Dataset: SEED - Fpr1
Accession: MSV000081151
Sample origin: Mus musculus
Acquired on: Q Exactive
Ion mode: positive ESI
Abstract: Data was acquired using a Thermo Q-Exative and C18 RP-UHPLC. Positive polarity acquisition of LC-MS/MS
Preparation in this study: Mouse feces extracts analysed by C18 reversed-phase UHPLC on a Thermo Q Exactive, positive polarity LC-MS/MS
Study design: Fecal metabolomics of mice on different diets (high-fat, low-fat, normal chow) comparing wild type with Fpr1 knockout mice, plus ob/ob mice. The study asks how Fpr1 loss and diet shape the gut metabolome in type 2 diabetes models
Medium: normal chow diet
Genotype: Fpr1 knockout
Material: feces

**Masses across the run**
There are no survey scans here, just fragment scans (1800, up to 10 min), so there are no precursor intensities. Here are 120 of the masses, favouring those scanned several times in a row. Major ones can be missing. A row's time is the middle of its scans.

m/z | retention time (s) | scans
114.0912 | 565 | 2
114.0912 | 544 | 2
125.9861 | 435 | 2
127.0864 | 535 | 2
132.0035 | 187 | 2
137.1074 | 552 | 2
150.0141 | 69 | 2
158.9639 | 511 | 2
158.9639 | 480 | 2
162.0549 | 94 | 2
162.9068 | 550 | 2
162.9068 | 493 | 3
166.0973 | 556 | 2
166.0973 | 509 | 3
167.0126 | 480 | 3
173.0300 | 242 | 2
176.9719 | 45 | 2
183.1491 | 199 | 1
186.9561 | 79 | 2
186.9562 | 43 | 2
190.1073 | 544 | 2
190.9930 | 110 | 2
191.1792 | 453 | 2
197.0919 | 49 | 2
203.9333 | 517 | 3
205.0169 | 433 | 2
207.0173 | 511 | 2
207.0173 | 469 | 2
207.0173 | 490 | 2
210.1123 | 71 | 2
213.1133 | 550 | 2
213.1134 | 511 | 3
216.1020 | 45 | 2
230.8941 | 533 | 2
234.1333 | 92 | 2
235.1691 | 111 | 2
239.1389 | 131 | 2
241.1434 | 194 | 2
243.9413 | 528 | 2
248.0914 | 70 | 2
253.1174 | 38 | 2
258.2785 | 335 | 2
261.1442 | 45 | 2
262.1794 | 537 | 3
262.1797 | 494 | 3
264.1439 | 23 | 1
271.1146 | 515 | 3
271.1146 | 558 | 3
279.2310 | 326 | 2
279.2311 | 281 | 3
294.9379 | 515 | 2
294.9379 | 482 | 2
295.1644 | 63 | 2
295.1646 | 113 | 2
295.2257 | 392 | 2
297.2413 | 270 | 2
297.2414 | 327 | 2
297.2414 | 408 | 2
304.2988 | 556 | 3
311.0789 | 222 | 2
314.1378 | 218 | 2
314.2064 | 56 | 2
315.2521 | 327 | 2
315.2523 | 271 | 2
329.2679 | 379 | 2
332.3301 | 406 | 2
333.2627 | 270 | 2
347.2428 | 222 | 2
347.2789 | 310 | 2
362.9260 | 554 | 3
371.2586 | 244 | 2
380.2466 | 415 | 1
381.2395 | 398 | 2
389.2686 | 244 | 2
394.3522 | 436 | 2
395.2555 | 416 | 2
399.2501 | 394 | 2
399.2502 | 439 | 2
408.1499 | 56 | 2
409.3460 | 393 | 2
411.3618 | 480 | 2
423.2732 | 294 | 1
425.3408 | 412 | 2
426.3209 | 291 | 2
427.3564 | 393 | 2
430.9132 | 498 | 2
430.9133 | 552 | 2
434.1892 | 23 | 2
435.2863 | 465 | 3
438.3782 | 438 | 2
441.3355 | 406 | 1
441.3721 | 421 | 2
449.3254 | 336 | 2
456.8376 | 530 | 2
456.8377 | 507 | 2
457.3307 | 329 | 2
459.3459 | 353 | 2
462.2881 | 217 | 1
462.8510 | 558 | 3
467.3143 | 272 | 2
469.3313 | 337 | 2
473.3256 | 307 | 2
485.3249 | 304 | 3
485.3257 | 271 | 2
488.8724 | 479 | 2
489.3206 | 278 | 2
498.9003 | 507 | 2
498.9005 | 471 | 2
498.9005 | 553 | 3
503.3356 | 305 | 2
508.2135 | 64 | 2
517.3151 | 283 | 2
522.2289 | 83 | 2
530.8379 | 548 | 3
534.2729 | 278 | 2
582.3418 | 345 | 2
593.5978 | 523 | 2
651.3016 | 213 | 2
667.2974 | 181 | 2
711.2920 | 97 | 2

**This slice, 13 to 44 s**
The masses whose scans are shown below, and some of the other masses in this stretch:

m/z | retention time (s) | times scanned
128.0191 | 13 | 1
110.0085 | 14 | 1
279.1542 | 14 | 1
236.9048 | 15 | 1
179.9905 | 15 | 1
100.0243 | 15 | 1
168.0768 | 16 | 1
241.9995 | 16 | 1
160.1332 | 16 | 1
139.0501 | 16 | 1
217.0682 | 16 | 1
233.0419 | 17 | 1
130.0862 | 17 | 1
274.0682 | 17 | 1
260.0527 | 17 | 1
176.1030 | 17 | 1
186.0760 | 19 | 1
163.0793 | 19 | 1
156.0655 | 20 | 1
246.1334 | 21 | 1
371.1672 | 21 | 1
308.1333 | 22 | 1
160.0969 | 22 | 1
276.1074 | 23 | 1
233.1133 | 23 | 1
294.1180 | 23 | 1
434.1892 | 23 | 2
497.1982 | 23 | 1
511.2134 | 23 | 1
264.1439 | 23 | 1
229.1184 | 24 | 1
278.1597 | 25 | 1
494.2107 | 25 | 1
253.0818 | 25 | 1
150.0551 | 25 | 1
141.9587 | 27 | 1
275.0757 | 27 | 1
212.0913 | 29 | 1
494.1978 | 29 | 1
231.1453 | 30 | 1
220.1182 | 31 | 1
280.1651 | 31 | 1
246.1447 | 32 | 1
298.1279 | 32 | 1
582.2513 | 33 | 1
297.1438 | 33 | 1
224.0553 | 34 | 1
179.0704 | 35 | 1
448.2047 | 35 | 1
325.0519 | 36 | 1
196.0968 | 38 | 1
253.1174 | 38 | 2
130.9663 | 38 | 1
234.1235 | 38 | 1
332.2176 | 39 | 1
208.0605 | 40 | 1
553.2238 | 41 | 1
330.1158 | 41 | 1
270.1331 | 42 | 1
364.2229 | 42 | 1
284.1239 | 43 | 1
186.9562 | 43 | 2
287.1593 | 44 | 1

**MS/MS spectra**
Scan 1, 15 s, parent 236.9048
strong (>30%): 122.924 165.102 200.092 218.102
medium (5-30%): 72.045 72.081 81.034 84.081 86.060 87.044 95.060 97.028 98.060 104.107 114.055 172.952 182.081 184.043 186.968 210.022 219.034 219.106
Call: Unassigned.

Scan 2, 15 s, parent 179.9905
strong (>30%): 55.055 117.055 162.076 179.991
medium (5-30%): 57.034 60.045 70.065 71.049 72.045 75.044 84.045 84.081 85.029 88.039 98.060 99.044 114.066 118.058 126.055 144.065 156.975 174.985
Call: No confident match or formula.

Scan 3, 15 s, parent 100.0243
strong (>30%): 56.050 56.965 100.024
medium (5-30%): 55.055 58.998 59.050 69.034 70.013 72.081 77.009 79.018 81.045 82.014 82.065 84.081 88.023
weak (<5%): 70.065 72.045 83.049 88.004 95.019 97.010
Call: Neutral losses: H2O to 82.014, CH2O to 70.013.

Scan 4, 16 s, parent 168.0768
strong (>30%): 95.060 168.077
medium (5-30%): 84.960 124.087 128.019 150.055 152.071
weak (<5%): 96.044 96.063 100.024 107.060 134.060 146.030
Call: [M+H]+ of C7H9N3O2, probably Spinacine, O=C(O)C1Cc2[nH]cnc2CN1. Likely class: Carboxylic acids and derivatives.
Structure candidates for C7H9N3O2 [M+H]+, most likely first: Spinacine, O=C(O)C1Cc2[nH]cnc2CN1, p=0.86 | other, p=0.14
Annotated peaks: 95.060 = C5H7N2+ | 124.087 = C6H10N3+ | 168.077 = precursor

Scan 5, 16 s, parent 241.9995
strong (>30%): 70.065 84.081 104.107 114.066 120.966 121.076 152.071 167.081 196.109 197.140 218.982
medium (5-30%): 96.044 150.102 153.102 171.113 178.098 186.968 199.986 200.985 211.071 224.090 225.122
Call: Likely inorganic or metal-containing ion. A better scan would help confirm this.

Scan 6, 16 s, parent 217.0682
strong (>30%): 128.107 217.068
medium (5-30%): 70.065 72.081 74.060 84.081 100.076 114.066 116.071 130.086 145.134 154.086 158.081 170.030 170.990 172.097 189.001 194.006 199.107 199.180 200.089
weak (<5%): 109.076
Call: Fragments with one fitting formula: 109.076 C6H9N2+, 74.060 C3H8NO+, 70.065 C4H8N+. Possible markers: 70.065 (proline immonium).

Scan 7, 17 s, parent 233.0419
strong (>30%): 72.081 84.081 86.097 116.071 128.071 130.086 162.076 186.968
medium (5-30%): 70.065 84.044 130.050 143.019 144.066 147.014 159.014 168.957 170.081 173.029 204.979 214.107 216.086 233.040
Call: Fragments with one fitting formula: 130.050 C5H8NO3+, 116.071 C5H10NO2+, 84.081 C5H10N+, 84.044 C4H6NO+, 72.081 C4H10N+, 70.065 C4H8N+. Possible markers: 84.081 (lysine or pipecolate immonium), 84.044 (glutamate or glutamine fragment).

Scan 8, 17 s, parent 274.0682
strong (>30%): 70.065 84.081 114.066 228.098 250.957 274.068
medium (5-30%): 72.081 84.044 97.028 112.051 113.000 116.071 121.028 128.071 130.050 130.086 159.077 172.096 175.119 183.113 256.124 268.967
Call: Likely formula C9H17NO6 ([M+K]+, ion C9H17KNO6+). Likely class: Organooxygen compounds. This ion alone may not settle the call.
Annotated peaks: 70.065 = C4H8N+ | 72.081 = C4H10N+ | 84.044 = C4H6NO+ | 84.081 = C5H10N+ | 97.028 = C5H5O2+ | 113.000 = C3H6KO2+ | 121.028 = C7H5O2+ | 128.071 = C6H10NO2+ | 130.050 = C5H8NO3+ | 130.086 = C6H12NO2+ | 172.096 = C8H14NO3+ | 274.068 = precursor

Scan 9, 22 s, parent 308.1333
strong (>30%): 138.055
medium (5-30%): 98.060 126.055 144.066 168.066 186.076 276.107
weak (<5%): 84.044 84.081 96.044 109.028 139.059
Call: Likely formula C12H21NO8 ([M+H]+, ion C12H22NO8+). Likely class: Organooxygen compounds.
Structure candidates for C12H21NO8 [M+H]+, most likely first: COC1OC(CO)C(O)C(OC(C)C(=O)O)C1NC(C)=O, p=0.47 | other, p=0.53
Annotated peaks: 98.060 = C5H8NO+ | 126.055 = C6H8NO2+ | 138.055 = C7H8NO2+ | 144.066 = C6H10NO3+ | 168.066 = C8H10NO3+ | 186.076 = C8H12NO4+ | 276.107 = C11H18NO7+

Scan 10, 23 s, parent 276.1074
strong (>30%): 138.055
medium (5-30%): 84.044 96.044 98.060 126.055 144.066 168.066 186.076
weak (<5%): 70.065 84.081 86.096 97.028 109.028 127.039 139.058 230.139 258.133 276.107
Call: Ion formula C11H18NO7+; adduct and structure open. Likely class: Organooxygen compounds.
Annotated peaks: 84.044 = C4H6NO+ | 86.096 = C5H12N+ | 96.044 = C5H6NO+ | 98.060 = C5H8NO+ | 126.055 = C6H8NO2+ | 138.055 = C7H8NO2+ | 144.066 = C6H10NO3+ | 168.066 = C8H10NO3+ | 186.076 = C8H12NO4+ | 276.107 = precursor

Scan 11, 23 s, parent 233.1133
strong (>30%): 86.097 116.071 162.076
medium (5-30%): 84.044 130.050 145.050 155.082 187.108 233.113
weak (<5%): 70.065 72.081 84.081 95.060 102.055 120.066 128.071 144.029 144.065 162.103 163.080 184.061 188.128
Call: Likely formula C9H16N2O5 ([M+H]+, ion C9H17N2O5+). Likely class: Carboxylic acids and derivatives.
Annotated peaks: 70.065 = C4H8N+ | 84.044 = C4H6NO+ | 86.097 = C5H12N+ | 116.071 = C5H10NO2+ | 130.050 = C5H8NO3+ | 144.065 = C6H10NO3+ | 145.050 = C6H9O4+ | 155.082 = C7H11N2O2+ | 162.076 = C6H12NO4+ | 184.061 = C8H10NO4+ | 187.108 = C8H15N2O3+ | 233.113 = precursor

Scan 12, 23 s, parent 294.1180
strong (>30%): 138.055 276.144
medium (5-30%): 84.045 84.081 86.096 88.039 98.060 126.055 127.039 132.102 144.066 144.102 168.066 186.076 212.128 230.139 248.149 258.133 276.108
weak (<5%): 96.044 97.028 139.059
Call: Tentatively N-Acetylmuramic Acid, CC(=O)NC1C(O)OC(CO)C(O)C1OC(C)C(=O)O (C11H19NO8, [M+H]+). Likely class: Organooxygen compounds.
Structure candidates for C11H19NO8 [M+H]+, most likely first: N-Acetylmuramic Acid, CC(=O)NC1C(O)OC(CO)C(O)C1OC(C)C(=O)O, p=0.68 | other, p=0.32
Annotated peaks: 84.045 = C4H6NO+ | 84.081 = C5H10N+ | 86.096 = C5H12N+ | 88.039 = C3H6NO2+ | 96.044 = C5H6NO+ | 97.028 = C5H5O2+ | 98.060 = C5H8NO+ | 126.055 = C6H8NO2+ | 127.039 = C6H7O3+ | 132.102 = C6H14NO2+ | 138.055 = C7H8NO2+ | 144.066 = C6H10NO3+ | 144.102 = C7H14NO2+ | 168.066 = C8H10NO3+ | 186.076 = C8H12NO4+ | 276.108 = C11H18NO7+

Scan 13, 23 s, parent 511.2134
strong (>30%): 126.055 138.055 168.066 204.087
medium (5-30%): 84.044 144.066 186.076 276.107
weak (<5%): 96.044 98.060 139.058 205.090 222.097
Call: Ion formula C20H35N2O13+; adduct and structure open. Likely class: Organooxygen compounds.
Annotated peaks: 84.044 = C4H6NO+ | 98.060 = C5H8NO+ | 126.055 = C6H8NO2+ | 138.055 = C7H8NO2+ | 144.066 = C6H10NO3+ | 168.066 = C8H10NO3+ | 186.076 = C8H12NO4+ | 204.087 = C8H14NO5+ | 276.107 = C11H18NO7+

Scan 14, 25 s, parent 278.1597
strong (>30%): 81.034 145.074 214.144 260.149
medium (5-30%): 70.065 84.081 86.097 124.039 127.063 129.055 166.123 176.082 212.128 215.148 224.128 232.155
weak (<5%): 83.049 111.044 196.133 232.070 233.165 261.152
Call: Likely formula C12H23NO6 ([M+H]+, ion C12H24NO6+). Likely class: Carboxylic acids and derivatives.
Annotated peaks: 70.065 = C4H8N+ | 81.034 = C5H5O+ | 83.049 = C5H7O+ | 84.081 = C5H10N+ | 86.097 = C5H12N+ | 124.039 = C6H6NO2+ | 129.055 = C6H9O3+ | 166.123 = C10H16NO+ | 196.133 = C11H18NO2+ | 212.128 = C11H18NO3+ | 214.144 = C11H20NO3+ | 224.128 = C12H18NO3+ | 232.155 = C11H22NO4+ | 260.149 = C12H22NO5+

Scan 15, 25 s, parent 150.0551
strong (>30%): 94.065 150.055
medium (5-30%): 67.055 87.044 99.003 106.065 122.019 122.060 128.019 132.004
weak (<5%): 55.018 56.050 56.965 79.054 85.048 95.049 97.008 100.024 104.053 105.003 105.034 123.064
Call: Ion formula C8H8NO2+; adduct and structure open.
Structure candidates for C8H9NO3 [M+H-H2O]+, most likely first: Pyridoxal, Cc1ncc(CO)c(C=O)c1O, p=0.42 | other, p=0.58
Annotated peaks: 55.018 = C3H3O+ | 67.055 = C5H7+ | 79.054 = C6H7+ | 94.065 = C6H8N+ | 95.049 = C6H7O+ | 105.034 = C7H5O+ | 106.065 = C7H8N+ | 122.060 = C7H8NO+ | 150.055 = precursor

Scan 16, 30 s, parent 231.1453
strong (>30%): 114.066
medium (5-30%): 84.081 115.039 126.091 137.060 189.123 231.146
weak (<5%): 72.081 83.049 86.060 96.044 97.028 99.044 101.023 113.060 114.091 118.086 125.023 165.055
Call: Likely formula C9H18N4O3 ([M+H]+, ion C9H19N4O3+). Likely class: Carboxylic acids and derivatives. A better scan would help confirm this.
Annotated peaks: 84.081 = C5H10N+ | 101.023 = C4H5O3+ | 114.066 = C4H8N3O+ | 115.039 = C5H7O3+ | 118.086 = C5H12NO2+ | 126.091 = C7H12NO+ | 189.123 = C8H17N2O3+ | 231.146 = precursor

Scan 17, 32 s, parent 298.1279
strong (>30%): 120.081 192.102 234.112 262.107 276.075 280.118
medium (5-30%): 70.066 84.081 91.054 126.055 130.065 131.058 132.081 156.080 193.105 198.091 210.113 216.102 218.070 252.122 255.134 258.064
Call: Likely formula C14H19NO6 ([M+H]+, ion C14H20NO6+). Likely class: Carboxylic acids and derivatives.
Structure candidates for C14H19NO6 [M+H]+, most likely first: O=C(O)C(Cc1ccccc1)NCC1(O)OCC(O)C1O, p=0.24 | O=C(O)C(Cc1ccccc1)NCC(=O)C(O)C(O)CO, p=0.19 | other, p=0.57
Annotated peaks: 70.066 = C4H8N+ | 84.081 = C5H10N+ | 91.054 = C7H7+ | 120.081 = C8H10N+ | 126.055 = C6H8NO2+ | 130.065 = C9H8N+ | 132.081 = C9H10N+ | 156.080 = C11H10N+ | 192.102 = C11H14NO2+ | 198.091 = C13H12NO+ | 210.113 = C11H16NO3+ | 216.102 = C13H14NO2+ | 234.112 = C13H16NO3+ | 252.122 = C13H18NO4+ | 262.107 = C14H16NO4+ | 280.118 = C14H18NO5+

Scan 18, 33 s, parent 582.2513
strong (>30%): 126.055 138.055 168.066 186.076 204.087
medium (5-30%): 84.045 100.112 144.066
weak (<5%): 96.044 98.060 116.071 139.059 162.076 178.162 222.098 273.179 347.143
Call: Fragments with one fitting formula: 168.066 C8H10NO3+, 144.066 C6H10NO3+, 100.112 C6H14N+, 84.045 C4H6NO+. Formula candidates: C28H40NO12+, score 0.10.

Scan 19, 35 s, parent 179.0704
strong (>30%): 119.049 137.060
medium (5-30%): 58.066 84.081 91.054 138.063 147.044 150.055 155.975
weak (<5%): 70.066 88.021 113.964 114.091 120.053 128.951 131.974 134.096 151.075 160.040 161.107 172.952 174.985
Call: Ion formula probably C10H11O3+. This ion alone may not settle the call.
Annotated peaks: 91.054 = C7H7+ | 119.049 = C8H7O+ | 137.060 = C8H9O2+ | 147.044 = C9H7O2+ | 151.075 = C9H11O2+

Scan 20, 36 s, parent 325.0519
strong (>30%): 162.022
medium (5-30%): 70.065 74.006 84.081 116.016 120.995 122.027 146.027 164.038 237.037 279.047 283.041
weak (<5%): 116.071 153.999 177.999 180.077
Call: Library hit: N,N'-Diacetyl-L-cystine; C10H16N2O6S2; [M+H]+; CC(=O)NC(CSSCC(NC(C)=O)C(=O)O)C(=O)O. Class: Organic acids and derivatives / Carboxylic acids and derivatives.
Annotated peaks: 74.006 = C2H4NS+ | 116.016 = C4H6NOS+ | 120.995 = C3H5O3S+ | 122.027 = C3H8NO2S+ | 146.027 = C5H8NO2S+ | 153.999 = C3H8NO2S2+ | 162.022 = C5H8NO3S+ (*SCC(NC(C)=O)C(=O)O) | 164.038 = C5H10NO3S+ (*SCC(NC(C)=O)C(=O)O) | 177.999 = C5H8NO2S2+ | 237.037 = C7H13N2O3S2+ | 279.047 = C9H15N2O4S2+ | 283.041 = C8H15N2O5S2+

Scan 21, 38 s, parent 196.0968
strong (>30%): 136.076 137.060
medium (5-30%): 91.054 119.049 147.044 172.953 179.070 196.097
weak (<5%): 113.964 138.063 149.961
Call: Tyrosine methyl ester, C10H13NO3, [M+H]+, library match (level 2). SMILES O(C)C(=O)C(N)Cc1ccc(O)cc1. Class: Organic acids and derivatives / Carboxylic acids and derivatives.
Annotated peaks: 91.054 = C7H7+ benzyl/tropylium | 119.049 = C8H7O+ | 136.076 = C8H10NO+ tyrosine immonium | 137.060 = C8H9O2+ | 147.044 = C9H7O2+ | 179.070 = C10H11O3+ | 196.097 = precursor

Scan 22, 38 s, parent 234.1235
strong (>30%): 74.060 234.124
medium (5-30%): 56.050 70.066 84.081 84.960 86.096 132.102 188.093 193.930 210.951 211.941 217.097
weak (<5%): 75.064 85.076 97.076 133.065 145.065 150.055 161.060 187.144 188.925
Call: Ion formula probably C12H16N3O2+.
Annotated peaks: 56.050 = C3H6N+ | 70.066 = C4H8N+ | 74.060 = C3H8NO+ | 84.081 = C5H10N+ | 85.076 = C4H9N2+ | 86.096 = C5H12N+ | 97.076 = C5H9N2+ | 133.065 = C9H9O+ | 145.065 = C10H9O+ | 150.055 = C8H8NO2+ | 161.060 = C10H9O2+ | 217.097 = C12H13N2O2+ | 234.124 = precursor

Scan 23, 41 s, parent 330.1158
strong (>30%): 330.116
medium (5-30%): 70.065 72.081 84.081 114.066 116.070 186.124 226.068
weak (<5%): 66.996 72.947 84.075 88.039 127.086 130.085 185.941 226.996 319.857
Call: Fragments with one fitting formula: 116.070 C5H10NO2+, 114.066 C4H8N3O+, 88.039 C3H6NO2+, 84.081 C5H10N+, 72.081 C4H10N+, 70.065 C4H8N+. Possible markers: 84.081 (lysine or pipecolate immonium), 70.065 (proline immonium).

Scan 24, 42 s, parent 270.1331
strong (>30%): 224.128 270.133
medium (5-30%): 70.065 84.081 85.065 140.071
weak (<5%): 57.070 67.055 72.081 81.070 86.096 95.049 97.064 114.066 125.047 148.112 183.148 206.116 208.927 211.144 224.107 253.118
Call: Likely formula C13H19NO5 ([M+H]+, ion C13H20NO5+).
Annotated peaks: 57.070 = C4H9+ | 67.055 = C5H7+ | 70.065 = C4H8N+ | 72.081 = C4H10N+ | 84.081 = C5H10N+ | 85.065 = C5H9O+ | 86.096 = C5H12N+ | 140.071 = C7H10NO2+ | 148.112 = C10H14N+ | 224.128 = C12H18NO3+ | 270.133 = precursor

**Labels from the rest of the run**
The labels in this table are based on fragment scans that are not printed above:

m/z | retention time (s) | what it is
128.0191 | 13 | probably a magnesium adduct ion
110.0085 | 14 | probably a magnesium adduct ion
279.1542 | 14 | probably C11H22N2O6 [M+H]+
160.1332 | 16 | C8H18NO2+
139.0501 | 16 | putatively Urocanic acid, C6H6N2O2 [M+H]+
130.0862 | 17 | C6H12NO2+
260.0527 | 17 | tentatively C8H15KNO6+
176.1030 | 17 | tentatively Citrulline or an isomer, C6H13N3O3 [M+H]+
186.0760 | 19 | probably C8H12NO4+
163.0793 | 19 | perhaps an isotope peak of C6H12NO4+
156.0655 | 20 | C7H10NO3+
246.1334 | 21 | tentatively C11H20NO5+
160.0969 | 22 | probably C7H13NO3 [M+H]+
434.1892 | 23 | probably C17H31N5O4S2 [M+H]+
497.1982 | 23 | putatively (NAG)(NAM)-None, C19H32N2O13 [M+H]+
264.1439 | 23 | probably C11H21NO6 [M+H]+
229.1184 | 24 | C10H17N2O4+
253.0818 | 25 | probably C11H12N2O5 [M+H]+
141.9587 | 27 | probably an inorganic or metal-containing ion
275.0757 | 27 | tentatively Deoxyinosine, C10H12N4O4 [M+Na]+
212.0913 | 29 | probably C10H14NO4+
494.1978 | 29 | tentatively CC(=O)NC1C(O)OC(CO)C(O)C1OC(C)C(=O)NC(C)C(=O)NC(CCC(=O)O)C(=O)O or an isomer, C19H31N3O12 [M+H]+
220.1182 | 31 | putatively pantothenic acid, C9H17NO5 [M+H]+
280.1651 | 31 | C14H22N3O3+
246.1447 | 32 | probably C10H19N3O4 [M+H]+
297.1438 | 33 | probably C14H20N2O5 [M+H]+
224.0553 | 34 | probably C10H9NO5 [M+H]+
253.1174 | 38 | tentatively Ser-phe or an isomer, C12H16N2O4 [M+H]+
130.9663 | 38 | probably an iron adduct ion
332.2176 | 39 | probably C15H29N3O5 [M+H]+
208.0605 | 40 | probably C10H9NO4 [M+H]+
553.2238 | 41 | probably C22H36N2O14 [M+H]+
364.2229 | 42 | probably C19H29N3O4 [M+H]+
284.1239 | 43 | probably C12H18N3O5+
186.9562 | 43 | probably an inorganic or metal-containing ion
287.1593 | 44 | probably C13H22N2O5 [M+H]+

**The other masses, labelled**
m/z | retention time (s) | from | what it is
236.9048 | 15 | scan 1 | unknown
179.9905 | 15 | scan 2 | unknown
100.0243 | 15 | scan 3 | unknown
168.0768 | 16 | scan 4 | likely Spinacine, C7H9N3O2 [M+H]+
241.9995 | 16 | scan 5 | probably an inorganic or metal-containing ion
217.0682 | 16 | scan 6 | unknown
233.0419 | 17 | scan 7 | unknown
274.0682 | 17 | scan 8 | probably C9H17NO6 [M+K]+
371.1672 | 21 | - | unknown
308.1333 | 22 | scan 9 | probably C12H21NO8 [M+H]+
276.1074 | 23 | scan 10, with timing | probably [M+H-H2O]+ of the molecule that gives 294.1180 (tentatively N-Acetylmuramic Acid)
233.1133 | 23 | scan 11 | probably C9H16N2O5 [M+H]+
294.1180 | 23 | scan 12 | tentatively N-Acetylmuramic Acid, C11H19NO8 [M+H]+
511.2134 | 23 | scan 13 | C20H35N2O13+
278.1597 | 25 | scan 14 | probably C12H23NO6 [M+H]+
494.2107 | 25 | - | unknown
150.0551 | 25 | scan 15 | C8H8NO2+
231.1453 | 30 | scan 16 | probably C9H18N4O3 [M+H]+
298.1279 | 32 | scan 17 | probably C14H19NO6 [M+H]+
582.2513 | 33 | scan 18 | unknown
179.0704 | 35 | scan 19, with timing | probably [M+H-NH3]+ of the molecule that gives 196.0968 (putatively Tyrosine methyl ester)
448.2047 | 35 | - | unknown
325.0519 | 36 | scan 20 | putatively N,N'-Diacetyl-L-cystine, C10H16N2O6S2 [M+H]+
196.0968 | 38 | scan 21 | putatively Tyrosine methyl ester, C10H13NO3 [M+H]+
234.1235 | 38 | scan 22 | tentatively C12H16N3O2+
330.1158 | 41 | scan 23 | unknown
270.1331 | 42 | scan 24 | probably C13H19NO5 [M+H]+

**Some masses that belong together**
- At 23 s, 2 masses probably come from one molecule, tentatively N-Acetylmuramic Acid (C11H19NO8): 294.1180 [M+H]+ and 276.1074 [M+H-H2O]+.
- At 38 s, 2 masses probably come from one molecule, putatively Tyrosine methyl ester (C10H13NO3): 196.0968 [M+H]+ and 179.0704 [M+H-NH3]+.